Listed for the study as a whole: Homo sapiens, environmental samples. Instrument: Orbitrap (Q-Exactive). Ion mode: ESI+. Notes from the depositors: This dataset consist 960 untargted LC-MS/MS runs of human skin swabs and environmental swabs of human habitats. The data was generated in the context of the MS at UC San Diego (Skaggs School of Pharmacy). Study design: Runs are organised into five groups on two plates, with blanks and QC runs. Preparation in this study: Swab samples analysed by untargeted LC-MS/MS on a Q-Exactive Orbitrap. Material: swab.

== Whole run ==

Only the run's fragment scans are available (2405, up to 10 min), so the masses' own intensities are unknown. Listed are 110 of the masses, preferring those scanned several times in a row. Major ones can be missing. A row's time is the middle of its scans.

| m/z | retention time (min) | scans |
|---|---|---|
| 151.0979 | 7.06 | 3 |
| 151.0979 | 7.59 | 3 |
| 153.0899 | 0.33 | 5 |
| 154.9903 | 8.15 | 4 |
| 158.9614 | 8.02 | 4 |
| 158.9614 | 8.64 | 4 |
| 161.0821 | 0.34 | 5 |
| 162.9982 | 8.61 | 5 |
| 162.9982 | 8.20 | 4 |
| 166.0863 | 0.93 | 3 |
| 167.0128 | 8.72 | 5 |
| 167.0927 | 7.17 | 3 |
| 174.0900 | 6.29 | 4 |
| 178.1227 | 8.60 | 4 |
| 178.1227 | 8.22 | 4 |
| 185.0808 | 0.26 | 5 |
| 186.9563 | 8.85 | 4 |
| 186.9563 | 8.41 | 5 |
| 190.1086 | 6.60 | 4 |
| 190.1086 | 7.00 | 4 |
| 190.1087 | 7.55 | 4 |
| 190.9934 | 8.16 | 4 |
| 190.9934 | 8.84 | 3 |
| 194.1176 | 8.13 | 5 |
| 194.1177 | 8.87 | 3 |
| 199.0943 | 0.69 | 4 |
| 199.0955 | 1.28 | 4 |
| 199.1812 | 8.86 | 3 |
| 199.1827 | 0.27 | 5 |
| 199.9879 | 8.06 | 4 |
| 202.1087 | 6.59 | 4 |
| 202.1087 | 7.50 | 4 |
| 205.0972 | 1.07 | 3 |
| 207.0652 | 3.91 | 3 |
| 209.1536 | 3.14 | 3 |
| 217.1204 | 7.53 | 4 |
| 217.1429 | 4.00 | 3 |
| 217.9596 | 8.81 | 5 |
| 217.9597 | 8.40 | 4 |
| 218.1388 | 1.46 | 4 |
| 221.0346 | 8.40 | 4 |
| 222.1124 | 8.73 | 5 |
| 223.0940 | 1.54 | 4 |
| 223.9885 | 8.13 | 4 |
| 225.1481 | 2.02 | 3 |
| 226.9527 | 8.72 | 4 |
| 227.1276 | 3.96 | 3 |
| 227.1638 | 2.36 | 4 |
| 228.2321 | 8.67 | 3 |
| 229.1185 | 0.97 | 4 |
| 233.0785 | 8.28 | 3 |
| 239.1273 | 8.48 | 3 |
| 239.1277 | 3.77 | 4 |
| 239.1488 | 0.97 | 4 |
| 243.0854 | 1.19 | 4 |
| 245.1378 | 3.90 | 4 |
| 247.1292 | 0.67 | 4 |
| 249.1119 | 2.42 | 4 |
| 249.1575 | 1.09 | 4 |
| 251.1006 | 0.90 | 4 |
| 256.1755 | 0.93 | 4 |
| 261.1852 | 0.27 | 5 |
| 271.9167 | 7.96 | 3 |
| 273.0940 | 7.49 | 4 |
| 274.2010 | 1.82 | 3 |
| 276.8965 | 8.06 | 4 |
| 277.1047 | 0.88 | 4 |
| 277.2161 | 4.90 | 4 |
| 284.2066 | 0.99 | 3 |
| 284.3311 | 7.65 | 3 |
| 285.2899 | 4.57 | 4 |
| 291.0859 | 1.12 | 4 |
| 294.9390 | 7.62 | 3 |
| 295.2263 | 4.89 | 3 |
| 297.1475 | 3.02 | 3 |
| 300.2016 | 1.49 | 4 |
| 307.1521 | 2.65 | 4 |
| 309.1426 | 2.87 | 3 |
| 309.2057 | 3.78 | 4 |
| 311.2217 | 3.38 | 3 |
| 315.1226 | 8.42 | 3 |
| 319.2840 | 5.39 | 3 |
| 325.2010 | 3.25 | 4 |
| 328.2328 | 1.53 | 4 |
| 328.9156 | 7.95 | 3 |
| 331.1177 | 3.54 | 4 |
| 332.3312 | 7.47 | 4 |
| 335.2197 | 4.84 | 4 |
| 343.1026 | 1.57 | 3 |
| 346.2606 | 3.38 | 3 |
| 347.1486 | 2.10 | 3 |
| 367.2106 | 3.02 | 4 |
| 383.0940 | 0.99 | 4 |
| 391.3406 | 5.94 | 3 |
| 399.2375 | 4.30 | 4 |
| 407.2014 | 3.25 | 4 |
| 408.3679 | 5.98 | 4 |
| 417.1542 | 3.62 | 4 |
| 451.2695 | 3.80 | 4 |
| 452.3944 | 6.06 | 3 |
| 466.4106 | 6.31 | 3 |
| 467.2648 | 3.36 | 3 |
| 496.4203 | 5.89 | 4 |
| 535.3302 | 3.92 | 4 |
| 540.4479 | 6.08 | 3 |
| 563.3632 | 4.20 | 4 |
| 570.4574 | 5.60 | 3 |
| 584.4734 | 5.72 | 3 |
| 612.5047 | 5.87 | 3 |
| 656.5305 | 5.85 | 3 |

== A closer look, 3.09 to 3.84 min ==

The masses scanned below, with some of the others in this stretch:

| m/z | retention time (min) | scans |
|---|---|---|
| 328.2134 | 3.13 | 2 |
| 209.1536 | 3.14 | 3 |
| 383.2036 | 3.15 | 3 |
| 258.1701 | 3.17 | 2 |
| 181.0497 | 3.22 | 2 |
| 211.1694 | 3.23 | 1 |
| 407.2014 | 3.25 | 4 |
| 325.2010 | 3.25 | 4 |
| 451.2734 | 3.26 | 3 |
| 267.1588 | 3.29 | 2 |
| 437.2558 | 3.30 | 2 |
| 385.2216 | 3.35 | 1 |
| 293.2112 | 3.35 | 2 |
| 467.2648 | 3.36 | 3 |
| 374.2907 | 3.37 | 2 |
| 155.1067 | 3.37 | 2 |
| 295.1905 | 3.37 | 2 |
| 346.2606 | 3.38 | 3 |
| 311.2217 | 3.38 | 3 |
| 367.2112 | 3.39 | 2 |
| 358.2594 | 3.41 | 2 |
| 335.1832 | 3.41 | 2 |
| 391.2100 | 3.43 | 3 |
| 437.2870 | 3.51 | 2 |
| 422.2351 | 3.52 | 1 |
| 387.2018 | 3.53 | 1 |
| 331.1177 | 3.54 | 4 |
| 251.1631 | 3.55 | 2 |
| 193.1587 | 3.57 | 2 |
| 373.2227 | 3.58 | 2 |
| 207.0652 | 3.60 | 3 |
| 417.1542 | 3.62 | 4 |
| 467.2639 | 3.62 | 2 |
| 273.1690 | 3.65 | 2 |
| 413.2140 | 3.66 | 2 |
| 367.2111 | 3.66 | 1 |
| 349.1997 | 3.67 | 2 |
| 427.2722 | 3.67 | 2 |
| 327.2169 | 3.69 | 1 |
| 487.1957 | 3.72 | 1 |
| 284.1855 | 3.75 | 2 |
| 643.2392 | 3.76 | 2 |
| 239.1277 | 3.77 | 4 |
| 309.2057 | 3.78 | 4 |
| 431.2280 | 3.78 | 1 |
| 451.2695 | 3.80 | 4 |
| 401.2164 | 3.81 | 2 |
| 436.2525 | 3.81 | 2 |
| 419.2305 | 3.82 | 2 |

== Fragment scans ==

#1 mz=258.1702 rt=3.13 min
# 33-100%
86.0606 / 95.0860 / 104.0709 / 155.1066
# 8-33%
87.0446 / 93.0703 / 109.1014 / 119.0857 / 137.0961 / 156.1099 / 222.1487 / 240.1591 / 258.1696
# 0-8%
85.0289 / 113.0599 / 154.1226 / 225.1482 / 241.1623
C13H24NO4+; most likely C13H23NO4 as [M+H]+. No structure assigned. Estimated probability 0.89.
Peaks:
258.1696 = precursor
240.1591 = C13H22NO3+
222.1487 = C13H20NO2+
155.1066 = C9H15O2+
154.1226 = C9H16NO+
137.0961 = C9H13O+
119.0857 = C9H11+
113.0599 = C6H9O2+
109.1014 = C8H13+
104.0709 = C4H10NO2+
95.0860 = C7H11+
93.0703 = C7H9+
87.0446 = C4H7O2+
86.0606 = C4H8NO+
85.0289 = C4H5O2+

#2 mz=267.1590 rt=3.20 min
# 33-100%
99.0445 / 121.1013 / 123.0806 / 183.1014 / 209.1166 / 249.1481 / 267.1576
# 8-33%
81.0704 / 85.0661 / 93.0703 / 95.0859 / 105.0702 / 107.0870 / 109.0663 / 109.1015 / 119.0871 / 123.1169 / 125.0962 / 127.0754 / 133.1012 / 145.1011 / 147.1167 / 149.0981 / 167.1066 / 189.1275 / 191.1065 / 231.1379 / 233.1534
The ion is C15H23O4+. Estimated probability 0.99.
Peaks:
267.1576 = precursor
249.1481 = C15H21O3+
231.1379 = C15H19O2+
209.1166 = C12H17O3+
191.1065 = C12H15O2+
189.1275 = C13H17O+
183.1014 = C10H15O3+
167.1066 = C10H15O2+
147.1167 = C11H15+
145.1011 = C11H13+
133.1012 = C10H13+
127.0754 = C7H11O2+
123.1169 = C9H15+
121.1013 = C9H13+
109.1015 = C8H13+
105.0702 = C8H9+
99.0445 = C5H7O2+
95.0859 = C7H11+
93.0703 = C7H9+
81.0704 = C6H9+

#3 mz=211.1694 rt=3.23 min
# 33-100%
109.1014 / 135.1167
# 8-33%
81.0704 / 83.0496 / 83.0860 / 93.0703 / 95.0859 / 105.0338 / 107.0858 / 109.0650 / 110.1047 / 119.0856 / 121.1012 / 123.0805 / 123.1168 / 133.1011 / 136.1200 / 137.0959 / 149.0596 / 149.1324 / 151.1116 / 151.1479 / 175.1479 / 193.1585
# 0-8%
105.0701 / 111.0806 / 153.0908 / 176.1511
The ion is C13H23O2+. Estimated probability 1.00.
Peaks:
193.1585 = C13H21O+
175.1479 = C13H19+
153.0908 = C9H13O2+
151.1479 = C11H19+
151.1116 = C10H15O+
149.1324 = C11H17+
137.0959 = C9H13O+
135.1167 = C10H15+
133.1011 = C10H13+
123.1168 = C9H15+
121.1012 = C9H13+
111.0806 = C7H11O+
109.1014 = C8H13+
109.0650 = C7H9O+
107.0858 = C8H11+
105.0701 = C8H9+
95.0859 = C7H11+
93.0703 = C7H9+
83.0860 = C6H11+
83.0496 = C5H7O+
81.0704 = C6H9+

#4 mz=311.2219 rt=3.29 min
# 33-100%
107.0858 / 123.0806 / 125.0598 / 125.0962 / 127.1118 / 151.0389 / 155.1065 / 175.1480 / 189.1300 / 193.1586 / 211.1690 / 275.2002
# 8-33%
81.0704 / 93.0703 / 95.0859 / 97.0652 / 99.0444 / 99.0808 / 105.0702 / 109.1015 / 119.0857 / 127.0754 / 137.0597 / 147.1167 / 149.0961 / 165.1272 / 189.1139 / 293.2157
The ion is C18H31O4+. Estimated probability 0.99.
Peaks:
275.2002 = C18H27O2+
211.1690 = C13H23O2+
193.1586 = C13H21O+
175.1480 = C13H19+
165.1272 = C11H17O+
155.1065 = C9H15O2+
151.0389 = C8H7O3+
149.0961 = C10H13O+
147.1167 = C11H15+
137.0597 = C8H9O2+
127.1118 = C8H15O+
127.0754 = C7H11O2+
125.0598 = C7H9O2+
119.0857 = C9H11+
109.1015 = C8H13+
107.0858 = C8H11+
105.0702 = C8H9+
99.0808 = C6H11O+
99.0444 = C5H7O2+
97.0652 = C6H9O+
95.0859 = C7H11+
93.0703 = C7H9+
81.0704 = C6H9+

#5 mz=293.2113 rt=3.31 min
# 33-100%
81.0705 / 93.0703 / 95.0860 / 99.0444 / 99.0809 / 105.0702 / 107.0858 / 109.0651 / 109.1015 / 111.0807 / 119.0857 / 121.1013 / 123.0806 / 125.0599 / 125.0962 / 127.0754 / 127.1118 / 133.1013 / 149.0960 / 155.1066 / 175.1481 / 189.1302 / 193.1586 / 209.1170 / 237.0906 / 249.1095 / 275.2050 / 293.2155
The ion is C18H29O3+. Estimated probability 1.00.
Peaks:
209.1170 = C12H17O3+
193.1586 = C13H21O+
175.1481 = C13H19+
155.1066 = C9H15O2+
149.0960 = C10H13O+
133.1013 = C10H13+
127.1118 = C8H15O+
127.0754 = C7H11O2+
125.0599 = C7H9O2+
121.1013 = C9H13+
119.0857 = C9H11+
111.0807 = C7H11O+
109.1015 = C8H13+
109.0651 = C7H9O+
107.0858 = C8H11+
105.0702 = C8H9+
99.0809 = C6H11O+
99.0444 = C5H7O2+
95.0860 = C7H11+
93.0703 = C7H9+
81.0705 = C6H9+

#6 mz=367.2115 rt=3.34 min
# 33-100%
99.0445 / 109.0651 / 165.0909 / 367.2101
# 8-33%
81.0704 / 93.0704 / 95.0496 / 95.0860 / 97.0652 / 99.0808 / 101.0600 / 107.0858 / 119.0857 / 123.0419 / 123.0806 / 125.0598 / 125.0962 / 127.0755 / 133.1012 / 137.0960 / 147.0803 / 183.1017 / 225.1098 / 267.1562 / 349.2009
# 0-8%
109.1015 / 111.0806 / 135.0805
Best ion formula, uncertain: C20H31O6+. Estimated probability 0.67.
Peaks:
367.2101 = precursor
349.2009 = C20H29O5+
183.1017 = C10H15O3+
165.0909 = C10H13O2+
147.0803 = C10H11O+
137.0960 = C9H13O+
135.0805 = C9H11O+
133.1012 = C10H13+
127.0755 = C7H11O2+
125.0598 = C7H9O2+
119.0857 = C9H11+
111.0806 = C7H11O+
109.1015 = C8H13+
109.0651 = C7H9O+
107.0858 = C8H11+
101.0600 = C5H9O2+
99.0808 = C6H11O+
99.0445 = C5H7O2+
97.0652 = C6H9O+
95.0860 = C7H11+
95.0496 = C6H7O+
93.0704 = C7H9+
81.0704 = C6H9+

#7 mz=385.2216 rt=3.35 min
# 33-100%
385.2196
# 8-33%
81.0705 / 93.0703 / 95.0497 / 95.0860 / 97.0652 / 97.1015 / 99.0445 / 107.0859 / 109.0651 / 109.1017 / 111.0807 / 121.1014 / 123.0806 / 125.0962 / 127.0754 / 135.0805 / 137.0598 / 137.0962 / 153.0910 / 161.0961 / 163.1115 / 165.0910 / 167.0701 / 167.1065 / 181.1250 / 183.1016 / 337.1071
Candidate ion formulas, none certain: C20H33O7+, score 0.79. If C20H33O7+: fragments: 183.1016 C10H15O3+, 167.1065 C10H15O2+, 167.0701 C9H11O3+, 165.0910 C10H13O2+, 163.1115 C11H15O+, 161.0961 C11H13O+, 153.0910 C9H13O2+, 137.0962 C9H13O+, 137.0598 C8H9O2+, 135.0805 C9H11O+, 127.0754 C7H11O2+, 121.1014 C9H13+, 111.0807 C7H11O+, 109.1017 C8H13+, 109.0651 C7H9O+, 107.0859 C8H11+, 99.0445 C5H7O2+, 97.1015 C7H13+, 97.0652 C6H9O+, 95.0860 C7H11+, 95.0497 C6H7O+, 93.0703 C7H9+, 81.0705 C6H9+.

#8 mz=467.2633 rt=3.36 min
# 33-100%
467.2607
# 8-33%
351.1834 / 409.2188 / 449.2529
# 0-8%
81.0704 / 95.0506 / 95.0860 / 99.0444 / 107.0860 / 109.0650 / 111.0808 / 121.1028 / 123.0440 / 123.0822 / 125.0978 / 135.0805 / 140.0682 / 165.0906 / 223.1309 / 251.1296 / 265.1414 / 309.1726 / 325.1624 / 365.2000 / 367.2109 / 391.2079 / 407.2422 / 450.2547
C23H40NaO8+; most likely C23H40O8 as [M+Na]+. No structure assigned. Estimated probability 0.94.
Peaks:
467.2607 = precursor
449.2529 = C23H38NaO7+
409.2188 = C20H34NaO7+
391.2079 = C20H32NaO6+
325.1624 = C15H26NaO6+
265.1414 = C13H22NaO4+
223.1309 = C11H20NaO3+
165.0906 = C10H13O2+
135.0805 = C9H11O+
123.0440 = C7H7O2+
111.0808 = C7H11O+
109.0650 = C7H9O+
107.0860 = C8H11+
99.0444 = C5H7O2+
95.0860 = C7H11+
81.0704 = C6H9+

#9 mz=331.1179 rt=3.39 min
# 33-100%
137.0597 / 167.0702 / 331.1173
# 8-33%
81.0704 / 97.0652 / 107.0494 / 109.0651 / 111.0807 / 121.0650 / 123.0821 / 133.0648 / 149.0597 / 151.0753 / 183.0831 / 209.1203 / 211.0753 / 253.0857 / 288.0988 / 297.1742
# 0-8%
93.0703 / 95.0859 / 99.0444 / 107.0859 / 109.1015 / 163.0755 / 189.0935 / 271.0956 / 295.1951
The ion is C18H19O6+. Estimated probability 0.99.
Peaks:
331.1173 = precursor
288.0988 = C16H16O5+•
271.0956 = C16H15O4+
253.0857 = C16H13O3+
211.0753 = C14H11O2+
167.0702 = C9H11O3+
163.0755 = C10H11O2+
151.0753 = C9H11O2+
149.0597 = C9H9O2+
137.0597 = C8H9O2+
133.0648 = C9H9O+
121.0650 = C8H9O+
111.0807 = C7H11O+
109.1015 = C8H13+
109.0651 = C7H9O+
107.0859 = C8H11+
107.0494 = C7H7O+
99.0444 = C5H7O2+
97.0652 = C6H9O+
95.0859 = C7H11+
93.0703 = C7H9+
81.0704 = C6H9+

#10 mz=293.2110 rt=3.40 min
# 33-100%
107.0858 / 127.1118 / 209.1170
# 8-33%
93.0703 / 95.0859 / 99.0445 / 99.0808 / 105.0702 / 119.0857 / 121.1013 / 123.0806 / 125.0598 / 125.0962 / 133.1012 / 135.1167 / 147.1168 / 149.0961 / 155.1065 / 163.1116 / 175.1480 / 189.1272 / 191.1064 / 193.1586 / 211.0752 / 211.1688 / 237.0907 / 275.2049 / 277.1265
The ion is C18H29O3+. Estimated probability 0.99.
Peaks:
211.1688 = C13H23O2+
209.1170 = C12H17O3+
193.1586 = C13H21O+
191.1064 = C12H15O2+
189.1272 = C13H17O+
175.1480 = C13H19+
163.1116 = C11H15O+
155.1065 = C9H15O2+
149.0961 = C10H13O+
147.1168 = C11H15+
135.1167 = C10H15+
133.1012 = C10H13+
127.1118 = C8H15O+
125.0598 = C7H9O2+
121.1013 = C9H13+
119.0857 = C9H11+
107.0858 = C8H11+
105.0702 = C8H9+
99.0808 = C6H11O+
99.0445 = C5H7O2+
95.0859 = C7H11+
93.0703 = C7H9+

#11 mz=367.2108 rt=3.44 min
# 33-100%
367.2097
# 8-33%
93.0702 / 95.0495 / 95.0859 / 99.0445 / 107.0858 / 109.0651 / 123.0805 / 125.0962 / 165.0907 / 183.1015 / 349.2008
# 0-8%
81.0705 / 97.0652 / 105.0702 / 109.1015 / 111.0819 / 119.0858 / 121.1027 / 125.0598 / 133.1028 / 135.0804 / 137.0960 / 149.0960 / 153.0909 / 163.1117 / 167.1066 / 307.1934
Best ion formula, uncertain: C20H31O6+. Estimated probability 0.67.
Peaks:
367.2097 = precursor
349.2008 = C20H29O5+
183.1015 = C10H15O3+
167.1066 = C10H15O2+
165.0907 = C10H13O2+
163.1117 = C11H15O+
153.0909 = C9H13O2+
149.0960 = C10H13O+
137.0960 = C9H13O+
135.0804 = C9H11O+
125.0598 = C7H9O2+
119.0858 = C9H11+
109.1015 = C8H13+
109.0651 = C7H9O+
107.0858 = C8H11+
105.0702 = C8H9+
99.0445 = C5H7O2+
97.0652 = C6H9O+
95.0859 = C7H11+
95.0495 = C6H7O+
93.0702 = C7H9+
81.0705 = C6H9+

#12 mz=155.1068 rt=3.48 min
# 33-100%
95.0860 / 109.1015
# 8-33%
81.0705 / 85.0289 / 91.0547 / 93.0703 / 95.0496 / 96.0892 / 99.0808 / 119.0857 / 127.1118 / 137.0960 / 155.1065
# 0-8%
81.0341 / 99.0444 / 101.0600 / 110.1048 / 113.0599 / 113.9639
The ion is C9H15O2+. Estimated probability 1.00.
Peaks:
155.1065 = precursor
137.0960 = C9H13O+
127.1118 = C8H15O+
119.0857 = C9H11+
113.0599 = C6H9O2+
109.1015 = C8H13+
101.0600 = C5H9O2+
99.0808 = C6H11O+
99.0444 = C5H7O2+
95.0860 = C7H11+
95.0496 = C6H7O+
93.0703 = C7H9+
91.0547 = C7H7+
85.0289 = C4H5O2+
81.0705 = C6H9+
81.0341 = C5H5O+

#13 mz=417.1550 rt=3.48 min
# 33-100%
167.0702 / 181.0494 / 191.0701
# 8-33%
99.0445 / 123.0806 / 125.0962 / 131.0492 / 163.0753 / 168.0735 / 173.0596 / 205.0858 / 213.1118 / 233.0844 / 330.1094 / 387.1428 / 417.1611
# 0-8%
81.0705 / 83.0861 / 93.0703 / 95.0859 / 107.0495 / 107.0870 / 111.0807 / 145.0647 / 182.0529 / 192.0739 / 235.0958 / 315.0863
The ion is C22H25O8+. Estimated probability 0.96.
Peaks:
387.1428 = C21H23O7+
330.1094 = C18H18O6+•
315.0863 = C17H15O6+
235.0958 = C13H15O4+
213.1118 = C11H17O4+
205.0858 = C12H13O3+
191.0701 = C11H11O3+
181.0494 = C9H9O4+
173.0596 = C11H9O2+
167.0702 = C9H11O3+
163.0753 = C10H11O2+
145.0647 = C10H9O+
131.0492 = C9H7O+
111.0807 = C7H11O+
107.0495 = C7H7O+
99.0445 = C5H7O2+
95.0859 = C7H11+
93.0703 = C7H9+
83.0861 = C6H11+
81.0705 = C6H9+

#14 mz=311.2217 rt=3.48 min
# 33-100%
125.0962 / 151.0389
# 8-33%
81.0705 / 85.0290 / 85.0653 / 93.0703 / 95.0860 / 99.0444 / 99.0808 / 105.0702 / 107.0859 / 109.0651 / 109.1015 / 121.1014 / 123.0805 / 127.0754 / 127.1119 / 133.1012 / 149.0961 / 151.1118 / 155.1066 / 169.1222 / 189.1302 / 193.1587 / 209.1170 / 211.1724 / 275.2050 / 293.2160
The ion is C18H31O4+. Estimated probability 1.00.
Peaks:
209.1170 = C12H17O3+
193.1587 = C13H21O+
169.1222 = C10H17O2+
155.1066 = C9H15O2+
151.1118 = C10H15O+
151.0389 = C8H7O3+
149.0961 = C10H13O+
133.1012 = C10H13+
127.1119 = C8H15O+
127.0754 = C7H11O2+
121.1014 = C9H13+
109.1015 = C8H13+
109.0651 = C7H9O+
107.0859 = C8H11+
105.0702 = C8H9+
99.0808 = C6H11O+
99.0444 = C5H7O2+
95.0860 = C7H11+
93.0703 = C7H9+
85.0653 = C5H9O+
85.0290 = C4H5O2+
81.0705 = C6H9+

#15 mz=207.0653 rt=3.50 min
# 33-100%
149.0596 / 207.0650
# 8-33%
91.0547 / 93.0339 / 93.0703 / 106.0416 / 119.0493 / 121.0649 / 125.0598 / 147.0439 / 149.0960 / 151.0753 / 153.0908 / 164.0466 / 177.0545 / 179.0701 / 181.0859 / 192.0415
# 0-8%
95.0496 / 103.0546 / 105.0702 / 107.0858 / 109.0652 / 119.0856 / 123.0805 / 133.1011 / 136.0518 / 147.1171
The ion is C11H11O4+. Estimated probability 1.00.
Peaks:
207.0650 = precursor
192.0415 = C10H8O4+•
179.0701 = C10H11O3+
177.0545 = C10H9O3+
164.0466 = C9H8O3+•
151.0753 = C9H11O2+
149.0596 = C9H9O2+
147.0439 = C9H7O2+
136.0518 = C8H8O2+•
125.0598 = C7H9O2+
121.0649 = C8H9O+
119.0856 = C9H11+
119.0493 = C8H7O+
109.0652 = C7H9O+
107.0858 = C8H11+
106.0416 = C7H6O+•
105.0702 = C8H9+
103.0546 = C8H7+
95.0496 = C6H7O+
93.0703 = C7H9+
93.0339 = C6H5O+
91.0547 = C7H7+

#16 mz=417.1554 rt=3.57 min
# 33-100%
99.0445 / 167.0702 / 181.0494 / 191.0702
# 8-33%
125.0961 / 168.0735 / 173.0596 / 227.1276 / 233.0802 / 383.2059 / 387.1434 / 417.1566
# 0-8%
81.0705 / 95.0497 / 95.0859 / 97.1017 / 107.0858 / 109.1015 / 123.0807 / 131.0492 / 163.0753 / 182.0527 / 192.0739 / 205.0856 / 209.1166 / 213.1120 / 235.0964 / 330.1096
The ion is C22H25O8+. Estimated probability 0.96.
Peaks:
417.1566 = precursor
387.1434 = C21H23O7+
235.0964 = C13H15O4+
233.0802 = C13H13O4+
227.1276 = C12H19O4+
213.1120 = C11H17O4+
209.1166 = C12H17O3+
205.0856 = C12H13O3+
191.0702 = C11H11O3+
181.0494 = C9H9O4+
173.0596 = C11H9O2+
167.0702 = C9H11O3+
163.0753 = C10H11O2+
131.0492 = C9H7O+
109.1015 = C8H13+
107.0858 = C8H11+
99.0445 = C5H7O2+
97.1017 = C7H13+
95.0859 = C7H11+
95.0497 = C6H7O+
81.0705 = C6H9+

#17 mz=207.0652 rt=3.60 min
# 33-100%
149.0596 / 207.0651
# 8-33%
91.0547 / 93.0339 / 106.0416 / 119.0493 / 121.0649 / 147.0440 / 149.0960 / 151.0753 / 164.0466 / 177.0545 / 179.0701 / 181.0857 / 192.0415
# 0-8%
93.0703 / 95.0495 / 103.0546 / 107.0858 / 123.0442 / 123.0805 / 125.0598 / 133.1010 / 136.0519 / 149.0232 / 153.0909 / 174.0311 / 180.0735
The ion is C11H11O4+. Estimated probability 1.00.
Peaks:
207.0651 = precursor
192.0415 = C10H8O4+•
179.0701 = C10H11O3+
177.0545 = C10H9O3+
164.0466 = C9H8O3+•
151.0753 = C9H11O2+
149.0596 = C9H9O2+
149.0232 = C8H5O3+
147.0440 = C9H7O2+
136.0519 = C8H8O2+•
125.0598 = C7H9O2+
123.0442 = C7H7O2+
121.0649 = C8H9O+
119.0493 = C8H7O+
107.0858 = C8H11+
106.0416 = C7H6O+•
103.0546 = C8H7+
95.0495 = C6H7O+
93.0703 = C7H9+
93.0339 = C6H5O+
91.0547 = C7H7+

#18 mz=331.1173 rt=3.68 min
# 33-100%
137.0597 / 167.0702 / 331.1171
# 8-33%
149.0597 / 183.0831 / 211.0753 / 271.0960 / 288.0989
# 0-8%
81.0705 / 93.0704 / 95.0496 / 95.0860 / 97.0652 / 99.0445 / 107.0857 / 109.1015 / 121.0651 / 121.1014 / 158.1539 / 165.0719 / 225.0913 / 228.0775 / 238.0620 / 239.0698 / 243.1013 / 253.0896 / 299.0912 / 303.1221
C18H19O6+; most likely C18H18O6 as [M+H]+. No structure assigned. Estimated probability 0.81.
Peaks:
331.1171 = precursor
303.1221 = C17H19O5+
299.0912 = C17H15O5+
288.0989 = C16H16O5+•
271.0960 = C16H15O4+
243.1013 = C15H15O3+
239.0698 = C15H11O3+
238.0620 = C15H10O3+•
225.0913 = C15H13O2+
211.0753 = C14H11O2+
167.0702 = C9H11O3+
149.0597 = C9H9O2+
137.0597 = C8H9O2+
121.1014 = C9H13+
121.0651 = C8H9O+
109.1015 = C8H13+
107.0857 = C8H11+
99.0445 = C5H7O2+
97.0652 = C6H9O+
95.0860 = C7H11+
95.0496 = C6H7O+
93.0704 = C7H9+
81.0705 = C6H9+

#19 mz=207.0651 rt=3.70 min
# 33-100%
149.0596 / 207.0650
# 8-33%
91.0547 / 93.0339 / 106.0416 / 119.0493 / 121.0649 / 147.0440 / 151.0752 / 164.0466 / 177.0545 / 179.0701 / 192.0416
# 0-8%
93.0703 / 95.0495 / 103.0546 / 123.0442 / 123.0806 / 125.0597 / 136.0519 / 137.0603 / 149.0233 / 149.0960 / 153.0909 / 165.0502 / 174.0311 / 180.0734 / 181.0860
The ion is C11H11O4+. Estimated probability 1.00.
Peaks:
207.0650 = precursor
192.0416 = C10H8O4+•
179.0701 = C10H11O3+
177.0545 = C10H9O3+
174.0311 = C10H6O3+•
164.0466 = C9H8O3+•
151.0752 = C9H11O2+
149.0596 = C9H9O2+
149.0233 = C8H5O3+
147.0440 = C9H7O2+
137.0603 = C8H9O2+
136.0519 = C8H8O2+•
125.0597 = C7H9O2+
123.0442 = C7H7O2+
121.0649 = C8H9O+
119.0493 = C8H7O+
106.0416 = C7H6O+•
103.0546 = C8H7+
95.0495 = C6H7O+
93.0703 = C7H9+
93.0339 = C6H5O+
91.0547 = C7H7+

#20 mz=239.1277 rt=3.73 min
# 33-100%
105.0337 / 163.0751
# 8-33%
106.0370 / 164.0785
C13H19O4+; most likely C13H18O4 as [M+H]+. No structure assigned. Estimated probability 0.97. Likely class: Benzene and substituted derivatives.
Peaks:
163.0751 = C10H11O2+
105.0337 = C7H5O+

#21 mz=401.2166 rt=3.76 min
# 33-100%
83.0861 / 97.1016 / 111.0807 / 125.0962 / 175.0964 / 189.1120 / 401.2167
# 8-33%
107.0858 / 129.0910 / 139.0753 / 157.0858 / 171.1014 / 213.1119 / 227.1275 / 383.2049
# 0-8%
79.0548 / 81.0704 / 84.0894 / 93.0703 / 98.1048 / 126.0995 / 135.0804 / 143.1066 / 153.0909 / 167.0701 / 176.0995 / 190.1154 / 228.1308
Best ion formula, uncertain: C20H33O8+. Estimated probability 0.70.
Peaks:
401.2167 = precursor
383.2049 = C20H31O7+
227.1275 = C12H19O4+
213.1119 = C11H17O4+
189.1120 = C9H17O4+
175.0964 = C8H15O4+
171.1014 = C9H15O3+
167.0701 = C9H11O3+
157.0858 = C8H13O3+
153.0909 = C9H13O2+
143.1066 = C8H15O2+
139.0753 = C8H11O2+
135.0804 = C9H11O+
129.0910 = C7H13O2+
111.0807 = C7H11O+
107.0858 = C8H11+
97.1016 = C7H13+
93.0703 = C7H9+
83.0861 = C6H11+
81.0704 = C6H9+
79.0548 = C6H7+

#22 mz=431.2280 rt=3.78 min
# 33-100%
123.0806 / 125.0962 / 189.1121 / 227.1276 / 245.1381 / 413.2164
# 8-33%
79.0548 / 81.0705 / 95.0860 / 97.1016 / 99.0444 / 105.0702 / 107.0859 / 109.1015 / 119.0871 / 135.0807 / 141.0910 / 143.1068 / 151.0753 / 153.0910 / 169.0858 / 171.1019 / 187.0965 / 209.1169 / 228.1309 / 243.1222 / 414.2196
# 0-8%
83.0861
The ion is C21H35O9+. Estimated probability 0.96.
Peaks:
413.2164 = C21H33O8+
245.1381 = C12H21O5+
243.1222 = C12H19O5+
227.1276 = C12H19O4+
209.1169 = C12H17O3+
189.1121 = C9H17O4+
187.0965 = C9H15O4+
171.1019 = C9H15O3+
169.0858 = C9H13O3+
153.0910 = C9H13O2+
151.0753 = C9H11O2+
143.1068 = C8H15O2+
141.0910 = C8H13O2+
135.0807 = C9H11O+
109.1015 = C8H13+
107.0859 = C8H11+
105.0702 = C8H9+
99.0444 = C5H7O2+
97.1016 = C7H13+
95.0860 = C7H11+
83.0861 = C6H11+
81.0705 = C6H9+
79.0548 = C6H7+

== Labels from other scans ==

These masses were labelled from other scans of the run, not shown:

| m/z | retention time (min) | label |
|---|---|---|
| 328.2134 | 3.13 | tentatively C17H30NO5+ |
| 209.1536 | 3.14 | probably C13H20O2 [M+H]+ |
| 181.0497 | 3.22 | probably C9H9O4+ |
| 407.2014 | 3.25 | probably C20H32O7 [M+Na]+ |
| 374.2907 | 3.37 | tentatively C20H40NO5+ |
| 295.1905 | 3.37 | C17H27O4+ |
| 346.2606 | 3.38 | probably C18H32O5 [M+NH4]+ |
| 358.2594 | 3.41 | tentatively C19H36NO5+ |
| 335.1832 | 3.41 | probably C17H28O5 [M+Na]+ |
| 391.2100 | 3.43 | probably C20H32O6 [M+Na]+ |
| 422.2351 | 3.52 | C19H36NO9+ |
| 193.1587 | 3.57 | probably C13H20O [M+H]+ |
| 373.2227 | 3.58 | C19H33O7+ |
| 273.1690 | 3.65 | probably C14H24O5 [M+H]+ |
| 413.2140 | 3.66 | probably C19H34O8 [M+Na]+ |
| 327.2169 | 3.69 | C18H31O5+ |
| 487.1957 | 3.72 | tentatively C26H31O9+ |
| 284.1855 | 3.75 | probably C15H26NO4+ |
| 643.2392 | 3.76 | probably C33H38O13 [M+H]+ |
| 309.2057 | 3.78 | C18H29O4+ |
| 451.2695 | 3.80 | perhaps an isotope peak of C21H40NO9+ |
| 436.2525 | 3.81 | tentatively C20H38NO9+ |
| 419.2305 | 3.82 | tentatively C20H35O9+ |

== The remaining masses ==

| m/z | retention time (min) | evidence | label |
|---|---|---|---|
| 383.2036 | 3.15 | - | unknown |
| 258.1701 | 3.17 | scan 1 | probably C13H23NO4 [M+H]+ |
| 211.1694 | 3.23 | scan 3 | C13H23O2+ |
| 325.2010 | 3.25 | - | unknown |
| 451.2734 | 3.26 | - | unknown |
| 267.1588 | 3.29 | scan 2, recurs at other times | C15H23O4+ (perhaps background, or a peak's tail) |
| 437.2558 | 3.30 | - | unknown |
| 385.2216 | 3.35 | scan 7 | unknown |
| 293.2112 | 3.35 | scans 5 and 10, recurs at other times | C18H29O3+ (perhaps background, or a peak's tail) |
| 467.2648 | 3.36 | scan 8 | probably C23H40O8 [M+Na]+ |
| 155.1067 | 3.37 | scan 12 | C9H15O2+ |
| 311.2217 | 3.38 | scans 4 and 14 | C18H31O4+ |
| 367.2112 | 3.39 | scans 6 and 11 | tentatively C20H31O6+ |
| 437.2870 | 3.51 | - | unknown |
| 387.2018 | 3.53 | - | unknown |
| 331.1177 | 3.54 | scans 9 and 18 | probably C18H18O6 [M+H]+ |
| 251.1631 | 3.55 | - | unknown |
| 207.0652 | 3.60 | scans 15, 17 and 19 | C11H11O4+ |
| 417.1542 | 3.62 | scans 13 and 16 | C22H25O8+ |
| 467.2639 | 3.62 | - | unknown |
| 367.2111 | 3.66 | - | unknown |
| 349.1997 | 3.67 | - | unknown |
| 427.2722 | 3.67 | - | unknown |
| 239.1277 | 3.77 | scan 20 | probably C13H18O4 [M+H]+ |
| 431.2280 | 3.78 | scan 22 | C21H35O9+ |
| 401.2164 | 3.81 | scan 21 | tentatively C20H33O8+ |